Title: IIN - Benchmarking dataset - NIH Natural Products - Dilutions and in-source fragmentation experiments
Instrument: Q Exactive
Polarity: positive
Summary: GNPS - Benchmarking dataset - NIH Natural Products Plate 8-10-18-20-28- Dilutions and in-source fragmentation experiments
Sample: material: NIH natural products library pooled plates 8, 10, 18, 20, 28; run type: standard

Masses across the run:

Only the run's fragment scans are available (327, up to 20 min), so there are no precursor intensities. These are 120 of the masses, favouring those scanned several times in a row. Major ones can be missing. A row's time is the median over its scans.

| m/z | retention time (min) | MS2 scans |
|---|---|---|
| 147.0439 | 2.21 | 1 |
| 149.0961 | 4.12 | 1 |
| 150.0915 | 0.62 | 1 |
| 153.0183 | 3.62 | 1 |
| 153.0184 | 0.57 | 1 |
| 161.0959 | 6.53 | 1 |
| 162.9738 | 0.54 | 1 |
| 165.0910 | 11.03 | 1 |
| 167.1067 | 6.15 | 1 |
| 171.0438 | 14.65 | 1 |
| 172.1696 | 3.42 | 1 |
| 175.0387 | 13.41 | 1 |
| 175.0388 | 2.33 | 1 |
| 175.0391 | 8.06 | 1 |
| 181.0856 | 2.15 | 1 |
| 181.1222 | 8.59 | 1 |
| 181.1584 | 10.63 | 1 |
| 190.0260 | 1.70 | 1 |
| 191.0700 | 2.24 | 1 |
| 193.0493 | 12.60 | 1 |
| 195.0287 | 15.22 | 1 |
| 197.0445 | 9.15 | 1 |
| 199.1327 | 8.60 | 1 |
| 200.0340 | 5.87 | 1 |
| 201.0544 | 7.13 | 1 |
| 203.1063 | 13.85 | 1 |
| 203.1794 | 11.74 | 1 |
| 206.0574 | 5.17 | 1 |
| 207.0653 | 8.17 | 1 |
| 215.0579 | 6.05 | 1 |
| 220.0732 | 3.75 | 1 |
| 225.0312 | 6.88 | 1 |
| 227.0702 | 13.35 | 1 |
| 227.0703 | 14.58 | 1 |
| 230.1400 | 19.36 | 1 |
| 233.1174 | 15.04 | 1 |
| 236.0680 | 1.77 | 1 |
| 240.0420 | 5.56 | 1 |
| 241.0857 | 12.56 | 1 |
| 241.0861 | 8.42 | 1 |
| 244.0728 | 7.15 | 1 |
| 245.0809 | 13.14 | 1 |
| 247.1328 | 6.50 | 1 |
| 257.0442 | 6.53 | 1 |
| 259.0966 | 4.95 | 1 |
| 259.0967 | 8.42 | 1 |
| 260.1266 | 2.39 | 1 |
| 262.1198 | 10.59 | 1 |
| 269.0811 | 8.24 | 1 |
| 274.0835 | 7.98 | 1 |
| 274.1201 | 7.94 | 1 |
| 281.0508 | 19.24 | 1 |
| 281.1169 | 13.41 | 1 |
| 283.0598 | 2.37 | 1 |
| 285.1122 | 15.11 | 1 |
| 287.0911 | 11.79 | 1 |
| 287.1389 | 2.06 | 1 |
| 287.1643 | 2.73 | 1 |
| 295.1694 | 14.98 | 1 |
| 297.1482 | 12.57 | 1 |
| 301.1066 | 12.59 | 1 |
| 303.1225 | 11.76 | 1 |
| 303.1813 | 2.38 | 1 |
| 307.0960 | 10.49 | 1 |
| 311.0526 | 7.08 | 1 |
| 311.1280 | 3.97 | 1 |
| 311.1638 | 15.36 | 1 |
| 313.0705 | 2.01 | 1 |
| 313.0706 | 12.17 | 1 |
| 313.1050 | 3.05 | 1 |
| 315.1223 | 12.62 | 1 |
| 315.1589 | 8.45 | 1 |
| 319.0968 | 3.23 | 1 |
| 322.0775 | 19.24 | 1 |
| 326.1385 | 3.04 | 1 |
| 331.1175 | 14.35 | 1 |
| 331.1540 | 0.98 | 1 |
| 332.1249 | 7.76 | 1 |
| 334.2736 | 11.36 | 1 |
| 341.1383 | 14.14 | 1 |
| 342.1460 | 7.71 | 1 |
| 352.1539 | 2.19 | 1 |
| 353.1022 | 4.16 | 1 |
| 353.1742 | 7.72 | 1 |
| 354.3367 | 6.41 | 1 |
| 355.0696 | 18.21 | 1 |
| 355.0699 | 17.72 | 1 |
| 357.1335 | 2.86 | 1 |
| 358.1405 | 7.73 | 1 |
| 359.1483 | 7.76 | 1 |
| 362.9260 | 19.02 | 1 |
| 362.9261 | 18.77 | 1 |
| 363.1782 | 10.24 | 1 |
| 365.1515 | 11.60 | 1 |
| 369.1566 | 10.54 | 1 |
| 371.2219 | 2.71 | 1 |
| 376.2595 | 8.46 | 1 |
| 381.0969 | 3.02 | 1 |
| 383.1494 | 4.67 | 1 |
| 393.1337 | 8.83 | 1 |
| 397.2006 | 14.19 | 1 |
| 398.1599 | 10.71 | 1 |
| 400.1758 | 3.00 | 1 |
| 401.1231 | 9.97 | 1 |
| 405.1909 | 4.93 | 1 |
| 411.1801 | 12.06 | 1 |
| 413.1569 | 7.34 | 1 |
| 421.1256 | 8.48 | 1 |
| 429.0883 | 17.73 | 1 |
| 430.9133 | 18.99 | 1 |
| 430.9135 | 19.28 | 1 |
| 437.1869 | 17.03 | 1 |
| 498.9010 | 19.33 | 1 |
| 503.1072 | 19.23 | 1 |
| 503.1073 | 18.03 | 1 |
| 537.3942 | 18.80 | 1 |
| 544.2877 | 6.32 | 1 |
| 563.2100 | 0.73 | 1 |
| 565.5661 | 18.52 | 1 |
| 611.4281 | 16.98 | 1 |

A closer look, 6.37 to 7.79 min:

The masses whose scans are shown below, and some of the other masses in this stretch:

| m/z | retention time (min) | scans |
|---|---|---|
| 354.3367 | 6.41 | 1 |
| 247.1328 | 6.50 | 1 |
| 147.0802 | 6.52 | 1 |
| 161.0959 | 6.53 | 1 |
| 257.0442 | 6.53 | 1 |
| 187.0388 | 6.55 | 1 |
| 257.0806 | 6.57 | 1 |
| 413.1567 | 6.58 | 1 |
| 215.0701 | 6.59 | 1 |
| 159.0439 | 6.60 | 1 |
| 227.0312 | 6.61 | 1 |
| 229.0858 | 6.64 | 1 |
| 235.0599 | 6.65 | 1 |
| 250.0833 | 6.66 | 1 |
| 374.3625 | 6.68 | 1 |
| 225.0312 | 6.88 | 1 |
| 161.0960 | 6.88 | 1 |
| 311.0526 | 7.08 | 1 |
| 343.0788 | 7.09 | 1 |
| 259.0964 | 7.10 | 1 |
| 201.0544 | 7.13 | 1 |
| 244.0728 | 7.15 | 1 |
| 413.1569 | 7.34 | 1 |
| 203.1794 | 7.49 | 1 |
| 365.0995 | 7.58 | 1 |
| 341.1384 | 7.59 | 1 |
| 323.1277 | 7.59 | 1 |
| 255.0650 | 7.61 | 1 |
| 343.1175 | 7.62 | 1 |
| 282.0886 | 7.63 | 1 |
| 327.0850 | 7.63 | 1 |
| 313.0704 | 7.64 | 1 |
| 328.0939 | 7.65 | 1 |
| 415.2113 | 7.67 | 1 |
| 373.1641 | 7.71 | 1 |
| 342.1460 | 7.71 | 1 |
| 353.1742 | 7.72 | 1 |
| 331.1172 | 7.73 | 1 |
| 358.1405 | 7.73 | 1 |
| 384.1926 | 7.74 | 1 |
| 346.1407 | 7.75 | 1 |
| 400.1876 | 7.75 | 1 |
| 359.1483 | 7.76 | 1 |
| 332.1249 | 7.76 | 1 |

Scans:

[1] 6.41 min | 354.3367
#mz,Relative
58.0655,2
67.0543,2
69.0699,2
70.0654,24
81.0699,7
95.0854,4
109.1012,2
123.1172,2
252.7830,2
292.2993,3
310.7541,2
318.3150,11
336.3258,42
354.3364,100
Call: C22H44NO2+; most likely C22H43NO2 as [M+H]+. No structure assigned.
Ranked candidates for C22H43NO2 [M+H]+:
- CC(=O)CCCCCCCCCCCCCCC1CCC(O)C(C)N1 (in silico) 10%
- none of these 90%

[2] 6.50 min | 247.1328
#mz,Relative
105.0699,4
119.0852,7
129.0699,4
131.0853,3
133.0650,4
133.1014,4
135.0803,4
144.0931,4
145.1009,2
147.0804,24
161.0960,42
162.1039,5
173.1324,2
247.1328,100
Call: Composition C15H19O3+; not identified further.

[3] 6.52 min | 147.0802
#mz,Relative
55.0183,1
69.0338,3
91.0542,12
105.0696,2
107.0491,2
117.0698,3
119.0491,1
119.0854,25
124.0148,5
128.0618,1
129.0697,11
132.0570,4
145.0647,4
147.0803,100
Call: Assigned product ions: 129.0697 C10H9+, 119.0854 C9H11+, 117.0698 C9H9+, 91.0542 C7H7+. Composition C10H11O+; not identified further. Likely class: Benzene and substituted derivatives.

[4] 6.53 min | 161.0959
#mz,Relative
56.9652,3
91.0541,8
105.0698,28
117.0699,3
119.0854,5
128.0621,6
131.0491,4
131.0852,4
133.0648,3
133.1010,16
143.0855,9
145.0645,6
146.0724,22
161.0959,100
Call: Assigned ions: 145.0645 C10H9O+, 143.0855 C11H11+, 133.1010 C10H13+, 119.0854 C9H11+, 105.0698 C8H9+, 91.0541 C7H7+. Composition C11H13O+; not identified further.

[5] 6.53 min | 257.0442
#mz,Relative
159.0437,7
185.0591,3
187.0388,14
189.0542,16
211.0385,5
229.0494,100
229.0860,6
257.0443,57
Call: Fragment formulas: 229.0494 C13H9O4+, 211.0385 C13H7O3+, 187.0388 C11H7O3+, 159.0437 C10H7O2+. Composition C14H9O5+; not identified further.

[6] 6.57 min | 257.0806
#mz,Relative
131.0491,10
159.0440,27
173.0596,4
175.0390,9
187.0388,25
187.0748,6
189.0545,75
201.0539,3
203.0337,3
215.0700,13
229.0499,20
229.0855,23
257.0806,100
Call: Level 3: related to the [M+H-H2O]+ ion of Micromarin F, COc1ccc2ccc(=O)oc2c1CC=C(C)CO, with +O -H2 (+13.9793 Da). 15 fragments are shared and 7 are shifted. That gives C15H13O4+. The link is tentative.

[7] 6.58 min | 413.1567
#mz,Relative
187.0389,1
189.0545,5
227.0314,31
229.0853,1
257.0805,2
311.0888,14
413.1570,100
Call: Assigned product ions: 311.0888 C16H16NaO5+, 257.0805 C15H13O4+, 227.0314 C11H8NaO4+, 189.0545 C11H9O3+. C21H26NaO7+; most likely C21H26O7 as [M+Na]+. No structure assigned. Likely class: Coumarins and derivatives.
Ranked candidates for C21H26O7 [M+Na]+:
- C=C(COC(=O)CC(C)C)C(O)C(OC)c1c(OC)ccc2ccc(=O)oc12 14%
- none of these 86%

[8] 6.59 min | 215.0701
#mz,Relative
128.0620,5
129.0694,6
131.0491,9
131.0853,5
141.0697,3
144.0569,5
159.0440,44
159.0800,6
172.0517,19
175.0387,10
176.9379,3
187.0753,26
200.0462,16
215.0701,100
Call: Peaks explained: 187.0753 C12H11O2+, 175.0387 C10H7O3+, 159.0440 C10H7O2+, 131.0491 C9H7O+. Composition C13H11O3+; not identified further.

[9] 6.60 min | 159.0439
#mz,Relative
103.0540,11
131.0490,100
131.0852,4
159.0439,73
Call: Fragments: 131.0490 C9H7O+, 103.0540 C8H7+. Composition C10H7O2+; not identified further.

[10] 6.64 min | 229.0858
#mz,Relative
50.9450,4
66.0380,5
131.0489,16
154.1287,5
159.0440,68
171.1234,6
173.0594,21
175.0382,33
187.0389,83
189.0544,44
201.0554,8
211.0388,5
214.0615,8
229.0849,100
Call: Peaks explained: 189.0544 C11H9O3+, 187.0389 C11H7O3+, 175.0382 C10H7O3+, 159.0440 C10H7O2+. Composition C14H13O3+; not identified further. Likely class: Coumarins and derivatives.

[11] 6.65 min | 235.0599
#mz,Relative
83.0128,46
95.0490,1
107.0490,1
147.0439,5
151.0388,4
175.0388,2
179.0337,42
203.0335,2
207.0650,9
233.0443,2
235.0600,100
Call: Fragments: 207.0650 C11H11O4+, 203.0335 C11H7O4+, 179.0337 C9H7O4+, 151.0388 C8H7O3+, 147.0439 C9H7O2+, 83.0128 C4H3O2+. C12H11O5+; most likely C12H10O5 as [M+H]+. No structure assigned.

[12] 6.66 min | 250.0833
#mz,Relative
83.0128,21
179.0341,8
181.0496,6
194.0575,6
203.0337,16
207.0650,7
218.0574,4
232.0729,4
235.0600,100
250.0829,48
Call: Ranked ion formulas (unconfirmed): C9H17NO5P+, score 0.09. By mass alone: 83.0128 C4H3O2+.

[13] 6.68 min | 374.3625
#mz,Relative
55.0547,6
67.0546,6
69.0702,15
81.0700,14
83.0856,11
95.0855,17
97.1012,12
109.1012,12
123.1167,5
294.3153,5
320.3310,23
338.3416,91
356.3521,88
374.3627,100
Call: Assigned product ions: 356.3521 C22H46NO2+, 338.3416 C22H44NO+, 320.3310 C22H42N+. Composition C22H48NO3+; not identified further.

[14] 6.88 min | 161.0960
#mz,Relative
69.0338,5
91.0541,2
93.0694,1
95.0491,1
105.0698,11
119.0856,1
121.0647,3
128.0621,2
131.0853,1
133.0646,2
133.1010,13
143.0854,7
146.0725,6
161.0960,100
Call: Fragments: 133.1010 C10H13+, 105.0698 C8H9+. Composition C11H13O+; not identified further.

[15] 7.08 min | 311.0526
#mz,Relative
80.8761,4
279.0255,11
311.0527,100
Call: Composition C15H12NaO6+; not identified further. May be an in-source fragment.

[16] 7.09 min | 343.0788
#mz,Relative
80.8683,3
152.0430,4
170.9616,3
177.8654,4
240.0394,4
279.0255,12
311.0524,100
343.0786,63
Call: Composition C16H16NaO7+; not identified further.

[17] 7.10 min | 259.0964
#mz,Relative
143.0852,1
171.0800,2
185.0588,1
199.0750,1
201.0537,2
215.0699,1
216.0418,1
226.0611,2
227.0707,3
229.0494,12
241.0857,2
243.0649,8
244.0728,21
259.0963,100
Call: Peaks explained: 243.0649 C14H11O4+, 229.0494 C13H9O4+, 227.0707 C14H11O3+, 171.0800 C12H11O+. C15H15O4+; most likely C15H14O4 as [M+H]+. No structure assigned. Likely class: Benzopyrans.

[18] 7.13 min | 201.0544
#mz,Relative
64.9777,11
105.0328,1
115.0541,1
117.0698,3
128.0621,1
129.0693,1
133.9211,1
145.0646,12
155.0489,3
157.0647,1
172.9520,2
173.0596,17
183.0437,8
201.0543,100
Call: Assigned ions: 183.0437 C12H7O2+, 173.0596 C11H9O2+, 155.0489 C11H7O+, 145.0646 C10H9O+, 117.0698 C9H9+, 115.0541 C9H7+. Composition C12H9O3+; not identified further.

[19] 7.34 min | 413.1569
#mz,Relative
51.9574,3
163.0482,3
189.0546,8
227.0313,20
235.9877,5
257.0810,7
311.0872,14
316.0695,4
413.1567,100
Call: Fragment formulas: 257.0810 C15H13O4+, 227.0313 C11H8NaO4+, 189.0546 C11H9O3+. C21H26NaO7+; most likely C21H26O7 as [M+Na]+. No structure assigned. Likely class: Coumarins and derivatives.
Ranked candidates for C21H26O7 [M+Na]+:
- C=C(COC(=O)CC(C)C)C(O)C(OC)c1c(OC)ccc2ccc(=O)oc12 14%
- none of these 86%

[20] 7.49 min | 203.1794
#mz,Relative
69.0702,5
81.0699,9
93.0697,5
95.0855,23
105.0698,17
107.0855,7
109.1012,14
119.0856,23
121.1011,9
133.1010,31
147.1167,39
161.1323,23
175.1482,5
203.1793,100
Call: Fragments: 161.1323 C12H17+, 147.1167 C11H15+, 133.1010 C10H13+, 119.0856 C9H11+. Composition C15H23+; not identified further.

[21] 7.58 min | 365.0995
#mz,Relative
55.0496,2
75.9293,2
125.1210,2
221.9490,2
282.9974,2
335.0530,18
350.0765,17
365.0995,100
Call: C19H18NaO6+; most likely C19H18O6 as [M+Na]+. No structure assigned.
Ranked candidates for C19H18O6 [M+Na]+:
- Scutellarein tetramethyl ether, COc1ccc(-c2cc(=O)c3c(OC)c(OC)c(OC)cc3o2)cc1 30%
- 6-Demethoxytangeretin, COc1ccc(-c2cc(=O)c3c(OC)cc(OC)c(OC)c3o2)cc1 10%
- 2-(4-hydroxy-3-methylphenyl)-5,6,7-trimethoxychromen-4-one, COc1cc2oc(-c3ccc(O)c(C)c3)cc(=O)c2c(OC)c1OC 5%
- none of these 55%

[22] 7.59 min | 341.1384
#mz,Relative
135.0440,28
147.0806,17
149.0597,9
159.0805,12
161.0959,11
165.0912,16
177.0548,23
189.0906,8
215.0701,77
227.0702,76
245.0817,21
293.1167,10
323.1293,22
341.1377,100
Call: Fragment formulas: 227.0702 C14H11O3+, 215.0701 C13H11O3+, 177.0548 C10H9O3+, 135.0440 C8H7O2+. Composition C20H21O5+; not identified further.

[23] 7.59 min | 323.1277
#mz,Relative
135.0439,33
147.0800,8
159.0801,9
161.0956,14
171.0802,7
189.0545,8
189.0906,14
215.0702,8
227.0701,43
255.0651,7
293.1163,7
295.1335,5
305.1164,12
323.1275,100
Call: Assigned ions: 227.0701 C14H11O3+, 189.0906 C12H13O2+, 161.0956 C11H13O+, 135.0439 C8H7O2+. Composition C20H19O4+; not identified further.

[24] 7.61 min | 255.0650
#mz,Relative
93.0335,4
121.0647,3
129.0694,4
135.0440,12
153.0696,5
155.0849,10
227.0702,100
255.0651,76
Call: Fragments: 227.0702 C14H11O3+, 135.0440 C8H7O2+. Composition C15H11O4+; not identified further.

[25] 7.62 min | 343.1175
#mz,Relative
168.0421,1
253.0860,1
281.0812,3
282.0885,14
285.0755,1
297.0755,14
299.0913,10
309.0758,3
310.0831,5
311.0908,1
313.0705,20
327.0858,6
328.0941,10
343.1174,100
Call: Appears at about the same time as scan 21, and the two masses fit one molecule, C19H18O6, as [M+Na]+ there and [M+H]+ here. That would make the ion C19H19O6+.
Ranked candidates for C19H18O6 [M+H]+:
- zapotin, COc1cccc(OC)c1-c1cc(=O)c2c(OC)c(OC)ccc2o1 11%
- none of these 89%

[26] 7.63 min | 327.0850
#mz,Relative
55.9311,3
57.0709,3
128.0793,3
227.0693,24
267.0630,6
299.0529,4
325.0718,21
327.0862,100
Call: Ranked ion formulas (unconfirmed): C18H15O6+, score 0.11. Neutral losses: C2H4 to 299.0529, C2H4O2 to 267.0630.

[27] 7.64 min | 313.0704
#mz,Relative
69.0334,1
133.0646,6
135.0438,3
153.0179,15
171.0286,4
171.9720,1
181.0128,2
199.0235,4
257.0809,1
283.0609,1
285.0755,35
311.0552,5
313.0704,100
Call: Peaks explained: 285.0755 C16H13O5+, 199.0235 C8H7O6+, 153.0179 C7H5O4+, 133.0646 C9H9O+. Composition C17H13O6+; not identified further. Likely class: Flavonoids.

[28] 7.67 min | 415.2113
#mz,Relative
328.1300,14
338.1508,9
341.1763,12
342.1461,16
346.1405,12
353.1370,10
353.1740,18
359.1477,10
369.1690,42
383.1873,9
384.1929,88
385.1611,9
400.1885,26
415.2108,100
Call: Assigned product ions: 369.1690 C22H25O5+, 353.1740 C22H25O4+, 353.1370 C21H21O5+. Composition C24H31O6+; not identified further. Likely class: Tannins.

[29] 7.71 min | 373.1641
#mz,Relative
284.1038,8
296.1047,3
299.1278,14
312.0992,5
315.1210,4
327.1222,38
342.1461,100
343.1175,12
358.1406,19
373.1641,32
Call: Ion formula probably C21H25O6+. May be an in-source fragment.

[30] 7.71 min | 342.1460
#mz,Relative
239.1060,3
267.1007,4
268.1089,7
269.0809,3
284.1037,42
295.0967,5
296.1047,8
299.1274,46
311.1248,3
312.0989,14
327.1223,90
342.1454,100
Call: Ranked ion formulas (unconfirmed): C18H20N3O4+, score 0.10.

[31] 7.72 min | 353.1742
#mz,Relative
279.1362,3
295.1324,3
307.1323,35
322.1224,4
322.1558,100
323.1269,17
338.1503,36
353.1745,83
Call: Peaks explained: 323.1269 C20H19O4+, 307.1323 C20H19O3+. Ion formula probably C22H25O4+.

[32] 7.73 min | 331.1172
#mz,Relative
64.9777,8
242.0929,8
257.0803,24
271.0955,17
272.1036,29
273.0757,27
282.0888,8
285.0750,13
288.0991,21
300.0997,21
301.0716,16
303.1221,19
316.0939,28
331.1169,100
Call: Fragments: 303.1221 C17H19O5+, 273.0757 C15H13O5+, 257.0803 C15H13O4+. Composition C18H19O6+; not identified further.

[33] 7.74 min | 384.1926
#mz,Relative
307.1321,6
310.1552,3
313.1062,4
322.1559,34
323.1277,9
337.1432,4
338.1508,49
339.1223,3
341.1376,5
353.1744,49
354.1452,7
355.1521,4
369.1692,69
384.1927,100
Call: Ranked ion formulas (unconfirmed): C21H26N3O4+, score 0.20. Neutral losses: C2H6O to 338.1508.

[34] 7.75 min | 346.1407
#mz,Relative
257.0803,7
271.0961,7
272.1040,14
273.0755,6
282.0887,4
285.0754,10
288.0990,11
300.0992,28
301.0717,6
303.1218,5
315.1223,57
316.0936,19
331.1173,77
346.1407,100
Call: Ranked ion formulas (unconfirmed): C17H20N3O5+, score 0.09. Neutral losses: C2H6O to 300.0992.

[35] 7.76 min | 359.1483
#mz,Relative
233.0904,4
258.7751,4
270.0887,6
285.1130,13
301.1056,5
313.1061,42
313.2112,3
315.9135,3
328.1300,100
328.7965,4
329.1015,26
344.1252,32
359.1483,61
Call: Fragment formulas: 329.1015 C18H17O6+, 313.1061 C18H17O5+, 285.1130 C17H17O4+. Composition C20H23O6+; not identified further.
Ranked candidates for C20H22O6 [M+H]+:
- 1,2,3,6,7,8-hexamethoxyanthracene, COc1cc2cc3cc(OC)c(OC)c(OC)c3cc2c(OC)c1OC 9%
- COc1cc2c(ccc3cc(OC)c(OC)c(OC)c32)c(OC)c1OC (in silico) 7%
- 1,2,3,6,7,8-hexamethoxyphenanthrene, COc1cc2c(ccc3c(OC)c(OC)c(OC)cc32)c(OC)c1OC 7%
- 2,3,4,5,6,7-hexamethoxyphenanthrene, COc1cc2ccc3cc(OC)c(OC)c(OC)c3c2c(OC)c1OC 4%
- none of these 73%

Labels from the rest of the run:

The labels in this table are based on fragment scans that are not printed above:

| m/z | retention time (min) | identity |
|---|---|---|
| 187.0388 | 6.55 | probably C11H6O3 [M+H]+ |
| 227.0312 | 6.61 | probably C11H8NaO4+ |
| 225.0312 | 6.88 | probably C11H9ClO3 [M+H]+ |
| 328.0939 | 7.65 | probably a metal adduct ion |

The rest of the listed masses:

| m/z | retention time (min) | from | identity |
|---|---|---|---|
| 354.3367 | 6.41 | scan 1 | probably C22H43NO2 [M+H]+ |
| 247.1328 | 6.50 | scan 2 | C15H19O3+ |
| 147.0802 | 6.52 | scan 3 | C10H11O+ |
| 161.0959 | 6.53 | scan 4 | C11H13O+ |
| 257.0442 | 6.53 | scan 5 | C14H9O5+ |
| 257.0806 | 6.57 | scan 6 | C15H13O4+ |
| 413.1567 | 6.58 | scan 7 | probably C21H26O7 [M+Na]+ |
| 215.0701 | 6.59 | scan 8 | C13H11O3+ |
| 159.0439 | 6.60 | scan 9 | C10H7O2+ |
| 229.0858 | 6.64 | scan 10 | C14H13O3+ |
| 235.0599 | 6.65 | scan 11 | probably C12H10O5 [M+H]+ |
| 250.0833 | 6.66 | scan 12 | unlabelled |
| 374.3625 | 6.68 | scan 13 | C22H48NO3+ |
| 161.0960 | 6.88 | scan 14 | C11H13O+ |
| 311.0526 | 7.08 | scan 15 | probably C15H12NaO6+ |
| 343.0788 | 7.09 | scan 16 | C16H16NaO7+ |
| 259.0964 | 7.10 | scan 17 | probably C15H14O4 [M+H]+ |
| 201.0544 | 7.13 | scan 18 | C12H9O3+ |
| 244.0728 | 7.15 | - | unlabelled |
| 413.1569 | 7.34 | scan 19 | probably C21H26O7 [M+Na]+ |
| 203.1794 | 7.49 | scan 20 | C15H23+ |
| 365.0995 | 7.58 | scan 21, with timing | probably [M+Na]+ of the molecule that gives 343.1175 (C19H18O6) |
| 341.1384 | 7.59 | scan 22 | C20H21O5+ |
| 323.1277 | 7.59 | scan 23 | C20H19O4+ |
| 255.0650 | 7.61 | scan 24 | C15H11O4+ |
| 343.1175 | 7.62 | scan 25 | probably C19H18O6 [M+H]+ |
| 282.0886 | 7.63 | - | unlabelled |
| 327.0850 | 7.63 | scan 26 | unlabelled |
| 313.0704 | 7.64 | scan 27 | C17H13O6+ |
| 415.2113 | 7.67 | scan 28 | C24H31O6+ |
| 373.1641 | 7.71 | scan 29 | tentatively C21H25O6+ |
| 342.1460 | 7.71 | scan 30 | unlabelled |
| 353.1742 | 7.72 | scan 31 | tentatively C22H25O4+ |
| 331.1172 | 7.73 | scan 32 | C18H19O6+ |
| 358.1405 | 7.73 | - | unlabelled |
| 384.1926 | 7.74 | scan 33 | unlabelled |
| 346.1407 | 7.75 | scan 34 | unlabelled |
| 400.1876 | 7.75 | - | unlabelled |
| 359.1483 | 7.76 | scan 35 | C20H23O6+ |
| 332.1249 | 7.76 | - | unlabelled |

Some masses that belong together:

- At 7.62 min, 2 masses probably come from one molecule, C19H18O6: 343.1175 [M+H]+ and 365.0995 [M+Na]+.